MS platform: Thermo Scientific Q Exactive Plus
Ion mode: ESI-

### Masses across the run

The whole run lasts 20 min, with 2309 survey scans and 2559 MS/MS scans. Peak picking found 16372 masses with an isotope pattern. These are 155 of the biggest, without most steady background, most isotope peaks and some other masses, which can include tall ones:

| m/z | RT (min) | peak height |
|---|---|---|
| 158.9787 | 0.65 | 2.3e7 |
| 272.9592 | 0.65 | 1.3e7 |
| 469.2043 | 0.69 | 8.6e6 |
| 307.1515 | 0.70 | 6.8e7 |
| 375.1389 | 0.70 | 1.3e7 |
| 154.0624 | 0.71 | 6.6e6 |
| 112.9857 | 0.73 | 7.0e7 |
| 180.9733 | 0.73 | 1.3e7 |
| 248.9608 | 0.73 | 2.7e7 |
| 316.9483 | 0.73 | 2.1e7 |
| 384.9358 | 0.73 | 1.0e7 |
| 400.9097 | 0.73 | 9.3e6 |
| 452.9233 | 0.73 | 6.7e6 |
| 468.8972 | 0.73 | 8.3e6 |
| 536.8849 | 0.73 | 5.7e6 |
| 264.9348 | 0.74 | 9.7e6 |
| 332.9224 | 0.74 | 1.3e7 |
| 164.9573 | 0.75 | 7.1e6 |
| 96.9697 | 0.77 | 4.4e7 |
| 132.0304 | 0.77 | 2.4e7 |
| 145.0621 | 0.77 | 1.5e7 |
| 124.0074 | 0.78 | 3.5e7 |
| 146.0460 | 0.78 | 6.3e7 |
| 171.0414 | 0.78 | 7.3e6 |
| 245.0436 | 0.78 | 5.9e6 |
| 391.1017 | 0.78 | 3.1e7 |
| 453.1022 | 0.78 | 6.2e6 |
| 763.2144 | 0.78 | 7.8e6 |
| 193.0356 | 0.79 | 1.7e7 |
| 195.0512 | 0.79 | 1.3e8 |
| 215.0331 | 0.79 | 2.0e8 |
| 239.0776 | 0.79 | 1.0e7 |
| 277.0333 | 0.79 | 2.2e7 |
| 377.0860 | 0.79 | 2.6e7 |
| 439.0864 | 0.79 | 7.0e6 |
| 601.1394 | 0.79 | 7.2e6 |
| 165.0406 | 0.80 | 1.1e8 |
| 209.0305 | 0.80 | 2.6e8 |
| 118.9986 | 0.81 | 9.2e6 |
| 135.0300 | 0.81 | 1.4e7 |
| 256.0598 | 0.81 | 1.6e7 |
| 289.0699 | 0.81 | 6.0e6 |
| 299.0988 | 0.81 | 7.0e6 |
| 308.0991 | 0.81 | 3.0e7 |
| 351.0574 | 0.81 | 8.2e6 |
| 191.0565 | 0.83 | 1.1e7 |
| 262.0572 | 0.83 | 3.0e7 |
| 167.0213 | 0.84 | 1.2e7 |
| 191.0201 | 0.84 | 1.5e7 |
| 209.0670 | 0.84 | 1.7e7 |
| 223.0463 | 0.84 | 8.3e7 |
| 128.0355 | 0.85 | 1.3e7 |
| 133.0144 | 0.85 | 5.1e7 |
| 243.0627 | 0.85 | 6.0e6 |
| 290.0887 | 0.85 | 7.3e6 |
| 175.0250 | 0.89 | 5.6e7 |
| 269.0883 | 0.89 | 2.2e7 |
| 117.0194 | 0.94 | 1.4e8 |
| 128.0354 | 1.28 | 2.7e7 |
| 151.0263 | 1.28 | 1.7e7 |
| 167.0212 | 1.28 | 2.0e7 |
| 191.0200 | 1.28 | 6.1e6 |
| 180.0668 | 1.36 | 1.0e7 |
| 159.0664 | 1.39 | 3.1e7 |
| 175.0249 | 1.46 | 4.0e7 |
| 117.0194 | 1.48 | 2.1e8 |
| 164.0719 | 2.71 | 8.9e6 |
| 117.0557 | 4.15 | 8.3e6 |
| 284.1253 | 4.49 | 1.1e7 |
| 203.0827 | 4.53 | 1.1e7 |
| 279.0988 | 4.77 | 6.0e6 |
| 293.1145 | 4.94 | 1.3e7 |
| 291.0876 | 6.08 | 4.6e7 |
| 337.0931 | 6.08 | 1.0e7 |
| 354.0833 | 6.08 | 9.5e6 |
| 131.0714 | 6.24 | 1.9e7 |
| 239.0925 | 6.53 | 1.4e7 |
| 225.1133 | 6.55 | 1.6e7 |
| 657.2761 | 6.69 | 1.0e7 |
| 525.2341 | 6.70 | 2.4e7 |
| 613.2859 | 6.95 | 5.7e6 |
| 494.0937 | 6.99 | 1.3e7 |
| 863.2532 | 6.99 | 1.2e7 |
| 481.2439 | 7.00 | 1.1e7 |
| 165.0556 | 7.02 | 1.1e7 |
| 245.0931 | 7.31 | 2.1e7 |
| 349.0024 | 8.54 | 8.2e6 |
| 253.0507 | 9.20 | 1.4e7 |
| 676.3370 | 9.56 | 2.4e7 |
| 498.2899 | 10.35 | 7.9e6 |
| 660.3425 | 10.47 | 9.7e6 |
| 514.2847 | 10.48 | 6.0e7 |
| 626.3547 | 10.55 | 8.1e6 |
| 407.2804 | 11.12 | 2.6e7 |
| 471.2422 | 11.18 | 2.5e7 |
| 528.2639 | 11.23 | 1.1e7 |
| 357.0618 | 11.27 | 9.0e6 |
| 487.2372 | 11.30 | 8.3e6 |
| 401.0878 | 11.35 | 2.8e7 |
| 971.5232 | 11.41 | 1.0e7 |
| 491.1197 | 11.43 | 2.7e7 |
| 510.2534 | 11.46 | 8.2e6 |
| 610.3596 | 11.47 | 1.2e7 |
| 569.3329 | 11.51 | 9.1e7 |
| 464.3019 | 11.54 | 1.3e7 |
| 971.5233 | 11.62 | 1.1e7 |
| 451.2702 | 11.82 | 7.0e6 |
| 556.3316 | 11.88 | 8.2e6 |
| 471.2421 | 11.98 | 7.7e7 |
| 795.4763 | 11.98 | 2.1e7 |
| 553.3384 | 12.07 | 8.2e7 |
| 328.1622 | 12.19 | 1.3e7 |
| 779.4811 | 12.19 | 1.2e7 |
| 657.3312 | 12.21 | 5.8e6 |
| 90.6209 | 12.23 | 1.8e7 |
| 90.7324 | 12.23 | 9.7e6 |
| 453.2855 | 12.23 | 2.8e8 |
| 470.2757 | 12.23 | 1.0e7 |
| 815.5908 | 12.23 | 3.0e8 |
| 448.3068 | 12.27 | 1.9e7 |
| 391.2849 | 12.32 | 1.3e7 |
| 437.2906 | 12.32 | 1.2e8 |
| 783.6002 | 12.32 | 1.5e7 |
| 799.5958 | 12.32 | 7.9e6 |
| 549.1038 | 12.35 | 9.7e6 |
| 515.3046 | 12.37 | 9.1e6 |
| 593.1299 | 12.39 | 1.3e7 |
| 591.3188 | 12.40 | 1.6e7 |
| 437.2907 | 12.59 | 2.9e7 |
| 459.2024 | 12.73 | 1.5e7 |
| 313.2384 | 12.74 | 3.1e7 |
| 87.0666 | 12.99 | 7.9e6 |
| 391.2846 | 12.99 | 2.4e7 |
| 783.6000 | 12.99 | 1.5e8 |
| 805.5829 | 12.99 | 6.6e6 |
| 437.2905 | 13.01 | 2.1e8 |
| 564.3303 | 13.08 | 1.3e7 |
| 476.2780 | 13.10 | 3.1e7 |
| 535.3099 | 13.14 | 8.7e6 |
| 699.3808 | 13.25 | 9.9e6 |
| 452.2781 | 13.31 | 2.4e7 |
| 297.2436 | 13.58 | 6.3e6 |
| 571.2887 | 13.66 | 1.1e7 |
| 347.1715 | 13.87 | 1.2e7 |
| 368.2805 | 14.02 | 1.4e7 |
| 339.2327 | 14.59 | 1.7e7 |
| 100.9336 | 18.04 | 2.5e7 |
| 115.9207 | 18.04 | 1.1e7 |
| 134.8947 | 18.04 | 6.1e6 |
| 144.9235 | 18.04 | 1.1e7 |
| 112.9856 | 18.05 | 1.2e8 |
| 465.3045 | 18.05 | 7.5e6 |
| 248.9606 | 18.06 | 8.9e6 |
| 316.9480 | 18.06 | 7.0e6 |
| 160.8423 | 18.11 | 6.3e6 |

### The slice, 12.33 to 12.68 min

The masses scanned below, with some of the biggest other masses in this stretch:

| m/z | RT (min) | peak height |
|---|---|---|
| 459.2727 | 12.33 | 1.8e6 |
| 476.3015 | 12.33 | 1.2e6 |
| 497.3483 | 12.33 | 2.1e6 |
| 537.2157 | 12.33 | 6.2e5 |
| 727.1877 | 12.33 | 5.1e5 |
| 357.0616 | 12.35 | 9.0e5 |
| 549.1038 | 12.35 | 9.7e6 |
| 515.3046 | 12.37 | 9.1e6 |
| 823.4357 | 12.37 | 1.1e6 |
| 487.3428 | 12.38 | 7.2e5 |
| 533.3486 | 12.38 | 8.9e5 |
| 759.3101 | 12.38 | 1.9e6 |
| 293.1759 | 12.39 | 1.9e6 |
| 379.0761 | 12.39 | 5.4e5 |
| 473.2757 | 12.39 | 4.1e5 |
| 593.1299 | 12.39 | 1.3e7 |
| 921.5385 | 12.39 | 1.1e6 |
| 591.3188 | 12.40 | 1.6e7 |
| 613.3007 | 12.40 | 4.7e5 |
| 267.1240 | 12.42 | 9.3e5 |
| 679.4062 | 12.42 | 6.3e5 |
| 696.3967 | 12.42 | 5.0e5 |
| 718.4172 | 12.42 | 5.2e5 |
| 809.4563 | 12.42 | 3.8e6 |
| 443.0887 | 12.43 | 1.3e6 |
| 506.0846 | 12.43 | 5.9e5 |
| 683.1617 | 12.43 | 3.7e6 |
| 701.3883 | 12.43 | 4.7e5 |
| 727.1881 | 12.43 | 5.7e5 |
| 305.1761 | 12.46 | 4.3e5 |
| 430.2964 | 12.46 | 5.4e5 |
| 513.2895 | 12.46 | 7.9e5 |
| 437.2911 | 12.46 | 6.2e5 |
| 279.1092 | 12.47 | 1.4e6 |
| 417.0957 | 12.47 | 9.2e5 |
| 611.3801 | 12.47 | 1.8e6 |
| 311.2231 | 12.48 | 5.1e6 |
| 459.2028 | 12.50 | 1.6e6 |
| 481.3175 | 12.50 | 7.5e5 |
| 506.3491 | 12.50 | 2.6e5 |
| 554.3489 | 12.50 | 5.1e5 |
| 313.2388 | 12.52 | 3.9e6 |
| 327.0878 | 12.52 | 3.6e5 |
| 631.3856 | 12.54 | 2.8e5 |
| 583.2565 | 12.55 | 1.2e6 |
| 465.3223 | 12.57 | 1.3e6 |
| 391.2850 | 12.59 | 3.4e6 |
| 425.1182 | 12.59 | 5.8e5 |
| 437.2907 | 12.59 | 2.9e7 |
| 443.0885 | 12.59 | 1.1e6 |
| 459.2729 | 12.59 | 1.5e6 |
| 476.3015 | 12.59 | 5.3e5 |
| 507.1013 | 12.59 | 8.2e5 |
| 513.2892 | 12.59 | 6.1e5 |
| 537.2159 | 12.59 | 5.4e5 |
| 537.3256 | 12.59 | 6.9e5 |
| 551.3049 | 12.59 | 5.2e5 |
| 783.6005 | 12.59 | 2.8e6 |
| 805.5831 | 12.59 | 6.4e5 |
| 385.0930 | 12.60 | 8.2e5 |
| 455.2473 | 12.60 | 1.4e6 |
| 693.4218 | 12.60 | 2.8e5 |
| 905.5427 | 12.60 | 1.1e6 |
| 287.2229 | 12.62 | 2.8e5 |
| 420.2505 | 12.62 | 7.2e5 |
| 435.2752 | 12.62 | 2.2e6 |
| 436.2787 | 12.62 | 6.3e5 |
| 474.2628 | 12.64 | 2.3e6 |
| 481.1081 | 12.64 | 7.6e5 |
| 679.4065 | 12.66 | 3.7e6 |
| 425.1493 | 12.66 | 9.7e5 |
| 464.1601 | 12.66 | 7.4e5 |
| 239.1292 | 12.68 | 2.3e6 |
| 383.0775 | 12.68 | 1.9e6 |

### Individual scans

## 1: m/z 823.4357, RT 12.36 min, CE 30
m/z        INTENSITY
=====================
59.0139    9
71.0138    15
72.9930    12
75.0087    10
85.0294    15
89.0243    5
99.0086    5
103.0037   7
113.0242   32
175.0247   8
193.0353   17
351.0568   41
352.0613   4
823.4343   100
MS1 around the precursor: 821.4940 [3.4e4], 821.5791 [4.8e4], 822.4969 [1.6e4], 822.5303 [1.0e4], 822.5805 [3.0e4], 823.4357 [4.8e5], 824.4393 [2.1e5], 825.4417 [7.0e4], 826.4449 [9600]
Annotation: No confident match or formula.

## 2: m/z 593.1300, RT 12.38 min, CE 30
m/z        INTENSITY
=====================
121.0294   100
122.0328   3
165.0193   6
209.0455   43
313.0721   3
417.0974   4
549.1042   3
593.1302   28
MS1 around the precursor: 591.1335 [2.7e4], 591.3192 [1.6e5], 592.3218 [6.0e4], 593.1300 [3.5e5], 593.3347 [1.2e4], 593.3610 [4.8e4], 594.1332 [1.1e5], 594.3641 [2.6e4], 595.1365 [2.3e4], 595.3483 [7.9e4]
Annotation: Ion C30H25O13-, likely [M-H]- of C30H26O13; structure open. Estimated probability 0.93.
Peak formulas, by exact mass:
  593.1302 precursor
  209.0455 C10H9O5-
  165.0193 C8H5O4-
  121.0294 C7H5O2-
Possible structures for C30H26O13 [M-H]- (probability):
  O=C(O)c1ccc(C(=O)OCCOC(=O)c2ccc(C(=O)OCCOC(=O)c3ccc(C(=O)OCCO)cc3)cc2)cc1 0.29
  something else 0.71

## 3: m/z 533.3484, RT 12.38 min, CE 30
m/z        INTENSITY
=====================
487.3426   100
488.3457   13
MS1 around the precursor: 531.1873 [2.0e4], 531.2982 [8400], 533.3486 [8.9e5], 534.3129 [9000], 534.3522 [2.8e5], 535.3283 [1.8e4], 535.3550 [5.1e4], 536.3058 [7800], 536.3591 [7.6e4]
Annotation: Ion formula C31H49O7-; adduct and structure open. Estimated probability 0.98.
Peak formulas, by exact mass:
  487.3426 C30H47O5- loss of CH2O2

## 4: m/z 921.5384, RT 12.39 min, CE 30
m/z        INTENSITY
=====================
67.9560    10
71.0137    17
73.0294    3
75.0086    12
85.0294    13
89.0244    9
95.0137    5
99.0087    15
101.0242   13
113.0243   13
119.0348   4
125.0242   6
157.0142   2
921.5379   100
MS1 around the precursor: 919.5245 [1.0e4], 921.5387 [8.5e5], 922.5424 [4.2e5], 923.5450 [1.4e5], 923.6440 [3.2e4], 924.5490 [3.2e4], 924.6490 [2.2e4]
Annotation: No confident match or formula.

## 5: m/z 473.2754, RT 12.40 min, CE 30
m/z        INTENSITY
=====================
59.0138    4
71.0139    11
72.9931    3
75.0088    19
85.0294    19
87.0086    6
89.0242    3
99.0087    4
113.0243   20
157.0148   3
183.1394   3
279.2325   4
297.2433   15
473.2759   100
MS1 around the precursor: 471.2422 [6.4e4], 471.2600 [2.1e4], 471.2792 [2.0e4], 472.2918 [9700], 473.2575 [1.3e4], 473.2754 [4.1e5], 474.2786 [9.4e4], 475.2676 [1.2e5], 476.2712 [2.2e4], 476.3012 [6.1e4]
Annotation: Ion C24H41O9-, likely [M-H]- of C24H42O9; structure open. Estimated probability 0.93.
Peak formulas, by exact mass:
  473.2759 precursor
  297.2433 C18H33O3- loss of C6H8O6
  279.2325 C18H31O2- loss of C6H10O7
  183.1394 C11H19O2-
  157.0148 C6H5O5-
  113.0243 C5H5O3-
  99.0087 C4H3O3-
  89.0242 C3H5O3-
  87.0086 C3H3O3-
  85.0294 C4H5O2-
  75.0088 C2H3O3-
  72.9931 C2HO3-
  71.0139 C3H3O2-
  59.0138 C2H3O2-

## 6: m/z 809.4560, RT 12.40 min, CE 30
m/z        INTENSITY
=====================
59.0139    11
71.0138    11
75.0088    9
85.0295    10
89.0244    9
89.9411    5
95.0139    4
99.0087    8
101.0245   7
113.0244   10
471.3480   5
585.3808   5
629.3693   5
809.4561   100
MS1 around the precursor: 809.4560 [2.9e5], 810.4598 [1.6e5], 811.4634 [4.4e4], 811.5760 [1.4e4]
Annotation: Unknown.

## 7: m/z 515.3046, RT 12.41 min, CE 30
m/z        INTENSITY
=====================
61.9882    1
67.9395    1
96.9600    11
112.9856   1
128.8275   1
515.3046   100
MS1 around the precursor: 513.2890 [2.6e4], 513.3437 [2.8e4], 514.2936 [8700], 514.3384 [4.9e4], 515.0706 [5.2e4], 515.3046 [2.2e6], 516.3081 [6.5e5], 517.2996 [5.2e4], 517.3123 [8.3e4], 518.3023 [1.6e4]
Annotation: Ion C27H47O7S-, likely [M-H]- of C27H48O7S; structure open. Estimated probability 0.94.
Peak formulas, by exact mass:
  515.3046 precursor
  96.9600 HO4S-
Possible structures for C27H48O7S [M-H]- (probability):
  CC(CO)CCCC(C)C1CCC2C3C(O)CC4C(O)C(OS(=O)(=O)O)CCC4(C)C3CCC12C 0.15
  CC(CCCC(C)C1CCC2C3C(O)CC4C(O)C(O)CCC4(C)C3CCC12C)COS(=O)(=O)O 0.11
  CC(C)C(CCC(C)C1CC(O)C2C3CC(O)C4CC(O)CCC4(C)C3CCC12C)OS(=O)(=O)O 0.06
  CC(CCCC(C)C1CCC2C1(C)CCC1C3(C)CCC(O)CC3CC(O)C12O)COS(=O)(=O)O 0.04
  something else 0.64

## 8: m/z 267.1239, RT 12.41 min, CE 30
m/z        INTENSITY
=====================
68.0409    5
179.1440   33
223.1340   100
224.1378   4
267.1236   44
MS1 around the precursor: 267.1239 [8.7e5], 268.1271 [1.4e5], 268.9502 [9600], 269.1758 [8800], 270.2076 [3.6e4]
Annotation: Ion C14H19O5-, likely [M-H]- of C14H20O5; structure open. Estimated probability 0.99.
Peak formulas, by exact mass:
  267.1236 precursor
  223.1340 C13H19O3- loss of CO2
  179.1440 C12H19O- loss of C2O4
Possible structures for C14H20O5 [M-H]- (probability):
  CCCCCc1oc(CCC(=O)O)c(C(=O)O)c1C 0.45
  2-(2-carboxyethyl)-4,5-dipropylfuran-3-carboxylic acid, CCCc1oc(CCC(=O)O)c(C(=O)O)c1CCC 0.04
  something else 0.51

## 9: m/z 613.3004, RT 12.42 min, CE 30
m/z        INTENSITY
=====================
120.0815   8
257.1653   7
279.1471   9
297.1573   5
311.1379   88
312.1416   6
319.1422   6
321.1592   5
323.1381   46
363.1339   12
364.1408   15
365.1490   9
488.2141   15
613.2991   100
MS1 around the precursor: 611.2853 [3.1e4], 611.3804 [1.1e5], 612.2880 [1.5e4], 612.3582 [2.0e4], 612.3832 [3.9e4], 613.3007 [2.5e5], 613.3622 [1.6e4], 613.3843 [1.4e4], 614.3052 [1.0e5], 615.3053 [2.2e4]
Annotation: Ion C33H42N4NaO6-, likely [M+Na-2H]- of C33H44N4O6; structure open. Another ion of the same compound would help confirm this. Estimated probability 0.81.
Peak formulas, by exact mass:
  613.2991 precursor
  365.1490 C19H22N2NaO4-
  364.1408 C19H21N2NaO4-•
  363.1339 C21H19N2O4-
  323.1381 C17H20N2NaO3-
  321.1592 C18H22N2NaO2-
  319.1422 C18H20N2NaO2-
  311.1379 C16H20N2NaO3-
  297.1573 C13H21N4O4-
  257.1653 C16H21N2O-
  120.0815 C8H10N-

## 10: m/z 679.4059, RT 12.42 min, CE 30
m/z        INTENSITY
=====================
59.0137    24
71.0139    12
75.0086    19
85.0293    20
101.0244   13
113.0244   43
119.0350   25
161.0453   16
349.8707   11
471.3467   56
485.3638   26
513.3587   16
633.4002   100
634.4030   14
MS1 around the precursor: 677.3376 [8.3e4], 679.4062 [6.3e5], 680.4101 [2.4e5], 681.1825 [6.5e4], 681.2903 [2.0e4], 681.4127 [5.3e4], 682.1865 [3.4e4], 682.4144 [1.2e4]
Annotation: Ion formula C37H59O11-; adduct and structure open. Estimated probability 0.96.
Peak formulas, by exact mass:
  633.4002 C36H57O9- loss of CH2O2
  513.3587 C32H49O5- loss of C5H10O6
  485.3638 C31H49O4- loss of C6H10O7
  471.3467 C30H47O4-
  161.0453 C6H9O5-
  119.0350 C4H7O4-
  113.0244 C5H5O3-
  101.0244 C4H5O3-
  85.0293 C4H5O2-
  75.0086 C2H3O3-
  71.0139 C3H3O2-
  59.0137 C2H3O2-

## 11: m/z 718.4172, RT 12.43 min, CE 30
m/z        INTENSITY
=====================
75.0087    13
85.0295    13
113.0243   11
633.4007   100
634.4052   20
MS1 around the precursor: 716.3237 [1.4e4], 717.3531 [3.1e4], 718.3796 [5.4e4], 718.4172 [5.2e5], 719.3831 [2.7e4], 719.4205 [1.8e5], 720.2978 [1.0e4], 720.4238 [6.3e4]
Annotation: No annotation.

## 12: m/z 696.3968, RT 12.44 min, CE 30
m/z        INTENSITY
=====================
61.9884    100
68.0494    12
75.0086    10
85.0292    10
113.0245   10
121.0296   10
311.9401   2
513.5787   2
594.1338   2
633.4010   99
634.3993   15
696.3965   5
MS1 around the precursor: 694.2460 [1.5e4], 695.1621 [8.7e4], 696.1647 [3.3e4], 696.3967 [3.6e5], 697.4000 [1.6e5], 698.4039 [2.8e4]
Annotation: Appears at about the same time as scan 10, and the two masses fit one molecule, C36H58O9, as [M+HCOO]- there and [M+NO3]- here. So this ion is probably C36H58NO12-.
Peak formulas, by exact mass:
  696.3965 precursor
  121.0296 C7H5O2-
  113.0245 C5H5O3-
  85.0292 C4H5O2-
  75.0086 C2H3O3-

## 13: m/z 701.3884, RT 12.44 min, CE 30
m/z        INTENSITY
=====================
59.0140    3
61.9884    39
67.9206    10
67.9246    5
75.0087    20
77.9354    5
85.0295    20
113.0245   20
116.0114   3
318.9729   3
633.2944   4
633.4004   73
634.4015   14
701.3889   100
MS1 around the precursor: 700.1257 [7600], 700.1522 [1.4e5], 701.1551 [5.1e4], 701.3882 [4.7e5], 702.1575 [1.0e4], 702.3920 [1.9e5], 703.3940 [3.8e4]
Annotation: Appears at about the same time as scan 10, and the two masses fit one molecule, C36H58O9, as [M+HCOO]- there and [M-H+HCOONa]- here. So this ion is probably C37H58NaO11-.
Peak formulas, by exact mass:
  701.3889 precursor
  633.4004 C36H57O9- loss of CHNaO2
  113.0245 C5H5O3-
  85.0295 C4H5O2-
  75.0087 C2H3O3-

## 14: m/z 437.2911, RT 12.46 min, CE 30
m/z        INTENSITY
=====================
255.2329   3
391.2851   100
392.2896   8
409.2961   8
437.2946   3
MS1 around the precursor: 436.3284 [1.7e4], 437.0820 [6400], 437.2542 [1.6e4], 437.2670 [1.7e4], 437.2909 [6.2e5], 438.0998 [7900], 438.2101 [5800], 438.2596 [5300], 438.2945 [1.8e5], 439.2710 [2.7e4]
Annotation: Ion formula C25H41O6-; adduct and structure open. Estimated probability 1.00.
Peak formulas, by exact mass:
  437.2946 precursor
  409.2961 C24H41O5- loss of CO
  391.2851 C24H39O4- loss of CH2O2

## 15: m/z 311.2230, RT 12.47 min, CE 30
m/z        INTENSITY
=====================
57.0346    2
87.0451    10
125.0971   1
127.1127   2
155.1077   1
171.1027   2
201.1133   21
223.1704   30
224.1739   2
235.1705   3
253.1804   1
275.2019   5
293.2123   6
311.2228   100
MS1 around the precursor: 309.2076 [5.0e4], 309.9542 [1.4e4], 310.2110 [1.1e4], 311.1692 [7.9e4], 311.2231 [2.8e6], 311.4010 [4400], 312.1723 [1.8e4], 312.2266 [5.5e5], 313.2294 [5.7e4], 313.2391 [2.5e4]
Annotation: Ion formula C18H31O4-; adduct and structure open. Estimated probability 1.00. Class: Fatty Acyls.
Peak formulas, by exact mass:
  311.2228 precursor
  293.2123 C18H29O3- loss of H2O
  275.2019 C18H27O2- loss of 2 H2O
  235.1705 C15H23O2- loss of C3H8O2
  223.1704 C14H23O2- loss of C4H8O2
  201.1133 C10H17O4- loss of C8H14
  171.1027 C9H15O3- loss of C9H16O
  127.1127 C8H15O- loss of C10H16O3
  87.0451 C4H7O2-
  57.0346 C3H5O-

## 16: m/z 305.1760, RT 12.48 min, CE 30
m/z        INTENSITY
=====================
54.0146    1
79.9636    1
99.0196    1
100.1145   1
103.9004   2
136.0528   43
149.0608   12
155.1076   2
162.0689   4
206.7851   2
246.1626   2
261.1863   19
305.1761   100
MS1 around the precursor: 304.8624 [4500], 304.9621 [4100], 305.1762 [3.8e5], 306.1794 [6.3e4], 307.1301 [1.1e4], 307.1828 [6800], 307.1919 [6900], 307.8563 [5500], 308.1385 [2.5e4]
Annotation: Tentatively 5'-Carboxy-gamma-chromanol, Cc1c(O)cc2c(c1C)OC(C)(CCCC(C)C(=O)O)CC2 (C18H26O4, [M-H]-). Estimated probability 0.67.
Peak formulas, by exact mass:
  305.1761 precursor
  261.1863 C17H25O2- loss of CO2
  155.1076 C9H15O2- loss of C9H10O2
  149.0608 C9H9O2- loss of C9H16O2
  136.0528 C8H8O2-•
Possible structures for C18H26O4 [M-H]- (probability):
  5'-Carboxy-gamma-chromanol, Cc1c(O)cc2c(c1C)OC(C)(CCCC(C)C(=O)O)CC2 0.67
  something else 0.33

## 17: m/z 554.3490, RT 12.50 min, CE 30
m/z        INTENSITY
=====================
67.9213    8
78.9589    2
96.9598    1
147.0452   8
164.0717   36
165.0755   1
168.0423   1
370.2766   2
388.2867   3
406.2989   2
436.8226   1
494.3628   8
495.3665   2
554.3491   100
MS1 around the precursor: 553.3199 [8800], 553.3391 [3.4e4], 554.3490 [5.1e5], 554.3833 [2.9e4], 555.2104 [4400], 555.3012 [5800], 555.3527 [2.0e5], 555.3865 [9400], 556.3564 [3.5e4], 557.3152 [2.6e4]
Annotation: [M-H]- of C33H49NO6; probably Phe-CA, CC(CCC(=O)NC(Cc1ccccc1)C(=O)O)C1CCC2C3C(O)CC4CC(O)CCC4(C)C3CC(O)C12C or a near isomer. Estimated probability 0.82.
Peak formulas, by exact mass:
  554.3491 precursor
  164.0717 C9H10NO2-
  147.0452 C9H7O2-
Possible structures for C33H49NO6 [M-H]- (probability):
  Phe-CA, CC(CCC(=O)NC(Cc1ccccc1)C(=O)O)C1CCC2C3C(O)CC4CC(O)CCC4(C)C3CC(O)C12C 0.10
  something else 0.90

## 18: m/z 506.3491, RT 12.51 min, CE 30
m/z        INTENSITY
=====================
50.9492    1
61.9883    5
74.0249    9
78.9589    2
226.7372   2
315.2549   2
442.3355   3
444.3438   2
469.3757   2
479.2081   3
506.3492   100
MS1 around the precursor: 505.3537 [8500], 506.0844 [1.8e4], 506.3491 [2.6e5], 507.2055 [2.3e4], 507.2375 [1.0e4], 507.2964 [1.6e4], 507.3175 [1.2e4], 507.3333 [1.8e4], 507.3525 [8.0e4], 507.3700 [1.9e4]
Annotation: Best ion formula, uncertain: C29H48NO6-. This scan alone may not settle the call. Estimated probability 0.77.
Peak formulas, by exact mass:
  506.3492 precursor
  315.2549 C18H35O4- loss of C11H13NO2
  74.0249 C2H4NO2-

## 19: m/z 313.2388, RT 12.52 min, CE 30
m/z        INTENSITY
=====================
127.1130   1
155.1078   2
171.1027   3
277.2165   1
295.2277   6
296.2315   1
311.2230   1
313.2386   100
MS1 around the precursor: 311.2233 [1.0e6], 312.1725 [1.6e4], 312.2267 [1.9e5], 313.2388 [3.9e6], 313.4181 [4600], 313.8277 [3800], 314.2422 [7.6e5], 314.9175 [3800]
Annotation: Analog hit: FA 18:2;O | [M-H]- | delta +18.0106 | +H2O. That gives C18H33O4-. Suggests water added: a hydrated form, or a less dehydrated ion of the same compound. The scaffold is a hypothesis.
Peak formulas, by exact mass:
  313.2386 precursor
  295.2277 C18H31O3- loss of H2O
  277.2165 C18H29O2- loss of 2 H2O
  171.1027 C9H15O3- loss of C9H18O
  155.1078 C9H15O2- loss of C9H18O2
  127.1130 C8H15O- loss of C10H18O3

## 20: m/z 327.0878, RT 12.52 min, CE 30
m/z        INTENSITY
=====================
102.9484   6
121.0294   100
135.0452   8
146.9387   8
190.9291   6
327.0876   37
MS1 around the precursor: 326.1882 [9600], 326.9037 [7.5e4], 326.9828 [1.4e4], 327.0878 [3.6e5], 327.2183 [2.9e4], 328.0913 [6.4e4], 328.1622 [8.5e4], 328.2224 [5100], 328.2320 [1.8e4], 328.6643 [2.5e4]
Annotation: Ion formula C18H15O6-; adduct and structure open. Estimated probability 0.98.
Peak formulas, by exact mass:
  327.0876 precursor
  135.0452 C8H7O2- loss of C10H8O4
  121.0294 C7H5O2-
Possible structures for C18H16O6 [M-H]- (probability):
  4-[[3-(4-formylphenoxy)-1,4-dioxan-2-yl]oxy]benzaldehyde, O=Cc1ccc(OC2OCCOC2Oc2ccc(C=O)cc2)cc1 0.07
  COC(=O)c1ccc(COC(=O)c2ccc(C(=O)OC)cc2)cc1 0.05
  (5-benzoyloxy-1,4-dioxan-2-yl) benzoate, O=C(OC1COC(OC(=O)c2ccccc2)CO1)c1ccccc1 0.04
  [(3R,4R,5R)-4-benzoyloxy-5-hydroxyoxolan-3-yl] benzoate, O=C(OC1COC(O)C1OC(=O)c1ccccc1)c1ccccc1 0.04
  something else 0.80

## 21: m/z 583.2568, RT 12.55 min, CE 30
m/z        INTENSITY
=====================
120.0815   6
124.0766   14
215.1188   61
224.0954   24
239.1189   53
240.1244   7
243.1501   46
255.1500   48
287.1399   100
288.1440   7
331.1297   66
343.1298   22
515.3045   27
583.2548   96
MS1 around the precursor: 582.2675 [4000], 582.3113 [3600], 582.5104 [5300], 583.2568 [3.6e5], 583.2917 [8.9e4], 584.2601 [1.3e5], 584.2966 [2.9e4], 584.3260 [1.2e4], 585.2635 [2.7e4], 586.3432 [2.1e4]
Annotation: Formula candidates: C33H35N4O6-, score 0.32.

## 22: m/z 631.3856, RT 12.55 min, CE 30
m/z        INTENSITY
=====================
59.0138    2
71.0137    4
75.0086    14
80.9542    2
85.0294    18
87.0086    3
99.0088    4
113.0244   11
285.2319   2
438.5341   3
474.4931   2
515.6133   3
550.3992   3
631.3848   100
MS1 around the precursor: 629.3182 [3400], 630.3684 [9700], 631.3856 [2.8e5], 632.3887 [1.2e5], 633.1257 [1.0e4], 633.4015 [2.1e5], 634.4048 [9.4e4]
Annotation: Formula C36H56O9, ion [M-H]-. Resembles Calenduloside E (CC1(C)CCC2(C(=O)O)CCC3(C)C(=CCC4C5(C)CCC(OC6OC(C(=O)O)C(O)C(O)C6O)C(C)(C)C5CCC43C)C2C1) but not peak for peak; possibly an isomer.
Peak formulas, by exact mass:
  631.3848 precursor
  113.0244 C5H5O3-
  99.0088 C4H3O3-
  87.0086 C3H3O3-
  85.0294 C4H5O2-
  75.0086 C2H3O3-
  71.0137 C3H3O2-
  59.0138 C2H3O2-

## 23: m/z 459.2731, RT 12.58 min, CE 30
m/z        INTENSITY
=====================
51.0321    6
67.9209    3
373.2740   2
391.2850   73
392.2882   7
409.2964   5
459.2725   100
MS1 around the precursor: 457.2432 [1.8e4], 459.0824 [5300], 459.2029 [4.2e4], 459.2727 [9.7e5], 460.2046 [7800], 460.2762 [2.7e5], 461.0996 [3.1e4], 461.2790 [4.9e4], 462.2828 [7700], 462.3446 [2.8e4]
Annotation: Ion formula C25H40NaO6-; adduct and structure open. Another ion of the same compound would help confirm this. Estimated probability 0.98.
Peak formulas, by exact mass:
  459.2725 precursor
  391.2850 C24H39O4- loss of CHNaO2

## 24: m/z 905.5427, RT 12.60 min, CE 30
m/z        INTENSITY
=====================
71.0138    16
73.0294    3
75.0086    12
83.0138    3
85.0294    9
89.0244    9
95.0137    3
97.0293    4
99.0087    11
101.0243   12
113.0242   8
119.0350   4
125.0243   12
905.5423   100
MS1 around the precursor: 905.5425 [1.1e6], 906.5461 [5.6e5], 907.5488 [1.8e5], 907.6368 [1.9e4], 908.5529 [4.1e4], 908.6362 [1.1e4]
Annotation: No confident match or formula.

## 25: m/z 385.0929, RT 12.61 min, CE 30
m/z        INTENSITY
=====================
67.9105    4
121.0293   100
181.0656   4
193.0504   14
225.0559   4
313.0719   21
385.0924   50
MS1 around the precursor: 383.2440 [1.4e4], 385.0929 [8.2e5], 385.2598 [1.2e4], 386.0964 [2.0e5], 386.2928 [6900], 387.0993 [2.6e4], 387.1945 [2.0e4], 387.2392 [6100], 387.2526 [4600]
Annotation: Ion C20H17O8-, likely [M-H]- of C20H18O8; structure open. Estimated probability 0.89.
Peak formulas, by exact mass:
  385.0924 precursor
  313.0719 C17H13O6- loss of C3H4O2
  225.0559 C14H9O3- loss of C6H8O5
  193.0504 C10H9O4- loss of C10H8O4
  121.0293 C7H5O2-

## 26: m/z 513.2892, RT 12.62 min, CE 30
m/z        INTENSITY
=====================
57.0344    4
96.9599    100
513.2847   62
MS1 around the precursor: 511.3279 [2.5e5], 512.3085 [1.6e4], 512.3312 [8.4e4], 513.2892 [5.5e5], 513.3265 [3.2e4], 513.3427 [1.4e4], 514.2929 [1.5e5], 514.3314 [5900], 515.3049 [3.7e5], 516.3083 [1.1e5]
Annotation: Formula candidates: C27H45O7S-, score 0.34.

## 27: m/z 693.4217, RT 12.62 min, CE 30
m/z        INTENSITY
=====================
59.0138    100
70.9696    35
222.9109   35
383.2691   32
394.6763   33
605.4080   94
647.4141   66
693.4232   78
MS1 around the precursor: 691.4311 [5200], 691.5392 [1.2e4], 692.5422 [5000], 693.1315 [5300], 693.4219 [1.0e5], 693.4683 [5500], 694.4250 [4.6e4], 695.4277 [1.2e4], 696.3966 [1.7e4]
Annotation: Ion formula C38H61O11-; adduct and structure open.

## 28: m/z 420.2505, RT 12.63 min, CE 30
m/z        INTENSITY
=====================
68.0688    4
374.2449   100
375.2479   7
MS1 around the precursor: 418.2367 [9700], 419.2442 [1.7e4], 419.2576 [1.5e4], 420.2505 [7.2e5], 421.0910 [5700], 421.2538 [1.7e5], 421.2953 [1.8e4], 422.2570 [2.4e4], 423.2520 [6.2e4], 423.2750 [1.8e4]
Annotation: Best ion formula, uncertain: C22H34N3O5-. Estimated probability 0.68.
Peak formulas, by exact mass:
  374.2449 C21H32N3O3- loss of CH2O2

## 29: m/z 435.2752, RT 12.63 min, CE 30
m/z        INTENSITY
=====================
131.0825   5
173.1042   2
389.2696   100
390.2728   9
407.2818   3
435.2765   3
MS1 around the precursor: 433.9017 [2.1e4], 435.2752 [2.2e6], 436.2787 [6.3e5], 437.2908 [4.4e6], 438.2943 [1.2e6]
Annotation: Ion formula C25H39O6-; adduct and structure open. Estimated probability 1.00.
Peak formulas, by exact mass:
  435.2765 precursor
  389.2696 C24H37O4- loss of CH2O2

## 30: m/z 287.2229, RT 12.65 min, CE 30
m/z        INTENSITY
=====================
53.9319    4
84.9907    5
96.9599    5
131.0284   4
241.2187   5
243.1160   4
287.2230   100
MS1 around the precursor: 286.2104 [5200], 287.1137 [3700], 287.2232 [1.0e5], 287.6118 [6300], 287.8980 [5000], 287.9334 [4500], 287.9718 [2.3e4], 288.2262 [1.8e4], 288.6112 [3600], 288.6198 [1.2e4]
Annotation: Ion formula C16H31O4-; adduct and structure open. This scan alone may not settle the call.

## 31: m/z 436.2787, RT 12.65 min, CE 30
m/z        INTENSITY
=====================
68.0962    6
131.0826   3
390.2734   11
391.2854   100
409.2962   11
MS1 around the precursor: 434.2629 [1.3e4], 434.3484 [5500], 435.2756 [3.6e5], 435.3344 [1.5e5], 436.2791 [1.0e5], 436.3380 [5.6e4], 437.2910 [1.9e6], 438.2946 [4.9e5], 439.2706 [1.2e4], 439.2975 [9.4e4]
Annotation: Ion formula C25H39O6-; adduct and structure open. What was isolated is the M+1 isotope of that ion. Estimated probability 0.97.

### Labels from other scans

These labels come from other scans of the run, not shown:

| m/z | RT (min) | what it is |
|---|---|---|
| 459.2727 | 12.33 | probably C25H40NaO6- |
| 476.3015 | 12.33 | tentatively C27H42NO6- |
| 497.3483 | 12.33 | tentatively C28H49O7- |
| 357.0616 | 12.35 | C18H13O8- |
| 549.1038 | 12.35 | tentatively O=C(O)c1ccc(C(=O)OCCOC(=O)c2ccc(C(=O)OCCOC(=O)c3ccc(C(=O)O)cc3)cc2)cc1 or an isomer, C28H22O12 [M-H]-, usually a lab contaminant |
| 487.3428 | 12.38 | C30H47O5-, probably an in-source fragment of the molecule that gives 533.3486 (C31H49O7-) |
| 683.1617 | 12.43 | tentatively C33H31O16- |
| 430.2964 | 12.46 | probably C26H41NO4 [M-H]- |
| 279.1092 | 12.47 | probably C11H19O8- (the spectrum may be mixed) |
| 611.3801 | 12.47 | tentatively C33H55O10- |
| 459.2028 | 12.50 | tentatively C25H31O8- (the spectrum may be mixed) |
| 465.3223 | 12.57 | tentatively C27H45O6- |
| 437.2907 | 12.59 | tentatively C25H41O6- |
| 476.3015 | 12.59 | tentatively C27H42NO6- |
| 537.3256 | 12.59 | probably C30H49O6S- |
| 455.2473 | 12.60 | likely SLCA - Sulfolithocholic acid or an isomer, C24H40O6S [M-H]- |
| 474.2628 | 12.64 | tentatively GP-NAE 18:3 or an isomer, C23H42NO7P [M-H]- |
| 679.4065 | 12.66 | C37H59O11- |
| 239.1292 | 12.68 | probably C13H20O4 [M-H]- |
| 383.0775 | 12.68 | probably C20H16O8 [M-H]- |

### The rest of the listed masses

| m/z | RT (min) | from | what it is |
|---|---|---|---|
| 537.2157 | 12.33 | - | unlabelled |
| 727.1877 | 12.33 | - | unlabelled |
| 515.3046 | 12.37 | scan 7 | probably C27H48O7S [M-H]- |
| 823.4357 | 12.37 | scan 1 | unlabelled |
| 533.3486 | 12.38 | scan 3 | C31H49O7- |
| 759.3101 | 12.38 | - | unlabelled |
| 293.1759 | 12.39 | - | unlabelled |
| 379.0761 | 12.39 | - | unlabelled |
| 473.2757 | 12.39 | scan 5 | probably C24H42O9 [M-H]- |
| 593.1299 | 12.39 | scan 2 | probably C30H26O13 [M-H]- |
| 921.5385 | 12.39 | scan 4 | unlabelled |
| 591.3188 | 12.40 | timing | probably [M-H]- of the molecule that gives 613.3007 (C33H44N4O6) |
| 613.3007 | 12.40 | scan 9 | probably C33H44N4O6 [M+Na-2H]- |
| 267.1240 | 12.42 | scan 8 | probably C14H20O5 [M-H]- |
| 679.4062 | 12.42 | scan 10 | C37H59O11-, which with 696.3967 and 701.3883 fits [M+HCOO]- of C36H58O9 |
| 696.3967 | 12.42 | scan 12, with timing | probably [M+NO3]- of the molecule that gives 679.4062 (C36H58O9) |
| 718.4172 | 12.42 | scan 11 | unlabelled |
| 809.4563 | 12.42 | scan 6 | unlabelled |
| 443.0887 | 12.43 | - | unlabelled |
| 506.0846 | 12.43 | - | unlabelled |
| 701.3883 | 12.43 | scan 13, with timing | probably [M-H+HCOONa]- of the molecule that gives 679.4062 (C36H58O9) |
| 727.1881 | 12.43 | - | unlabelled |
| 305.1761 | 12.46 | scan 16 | tentatively 5'-Carboxy-gamma-chromanol, C18H26O4 [M-H]- |
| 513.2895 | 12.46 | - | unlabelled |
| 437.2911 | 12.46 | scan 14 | C25H41O6- |
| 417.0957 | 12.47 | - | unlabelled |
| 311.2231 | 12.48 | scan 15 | C18H31O4- |
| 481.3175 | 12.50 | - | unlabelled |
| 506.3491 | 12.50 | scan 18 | tentatively C29H48NO6- |
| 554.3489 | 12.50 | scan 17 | likely Phe-CA or an isomer, C33H49NO6 [M-H]- |
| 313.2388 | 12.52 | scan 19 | C18H33O4- |
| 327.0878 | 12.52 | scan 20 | C18H15O6- |
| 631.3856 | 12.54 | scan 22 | tentatively Calenduloside E or an isomer, C36H56O9 [M-H]- |
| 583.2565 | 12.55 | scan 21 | unlabelled |
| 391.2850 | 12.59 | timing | probably [M-H]- of the molecule that gives 437.2907 (tentatively C24H40O4) |
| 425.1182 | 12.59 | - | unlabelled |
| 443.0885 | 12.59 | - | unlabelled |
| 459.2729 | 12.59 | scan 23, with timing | probably [M-H+HCOONa]- of the molecule that gives 437.2907 (tentatively C24H40O4) |
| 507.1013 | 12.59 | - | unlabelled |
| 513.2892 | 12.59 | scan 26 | unlabelled |
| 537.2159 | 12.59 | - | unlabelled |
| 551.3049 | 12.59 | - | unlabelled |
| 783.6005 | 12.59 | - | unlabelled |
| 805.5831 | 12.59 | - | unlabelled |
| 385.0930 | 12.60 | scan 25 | probably C20H18O8 [M-H]- |
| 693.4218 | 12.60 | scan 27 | probably C38H61O11- |
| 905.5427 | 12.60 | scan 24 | unlabelled |
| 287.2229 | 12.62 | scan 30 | probably C16H31O4- |
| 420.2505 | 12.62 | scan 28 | tentatively C22H34N3O5- |
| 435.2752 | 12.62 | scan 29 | C25H39O6- |
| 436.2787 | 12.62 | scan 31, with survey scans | probably an isotope peak of 435.2752 |
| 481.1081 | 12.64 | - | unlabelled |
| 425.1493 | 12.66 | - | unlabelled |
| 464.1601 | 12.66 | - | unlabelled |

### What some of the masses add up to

- At 12.40 min, 2 masses probably come from one molecule, C33H44N4O6: 613.3007 [M+Na-2H]- and 591.3188 [M-H]-.
- At 12.42 min, 3 masses probably come from one molecule, C36H58O9: 679.4062 [M+HCOO]-, 696.3967 [M+NO3]- and 701.3883 [M-H+HCOONa]-.
- At 12.59 min, 3 masses probably come from one molecule, C24H40O4: 437.2907 [M+HCOO]-, 391.2850 [M-H]- and 459.2729 [M-H+HCOONa]-.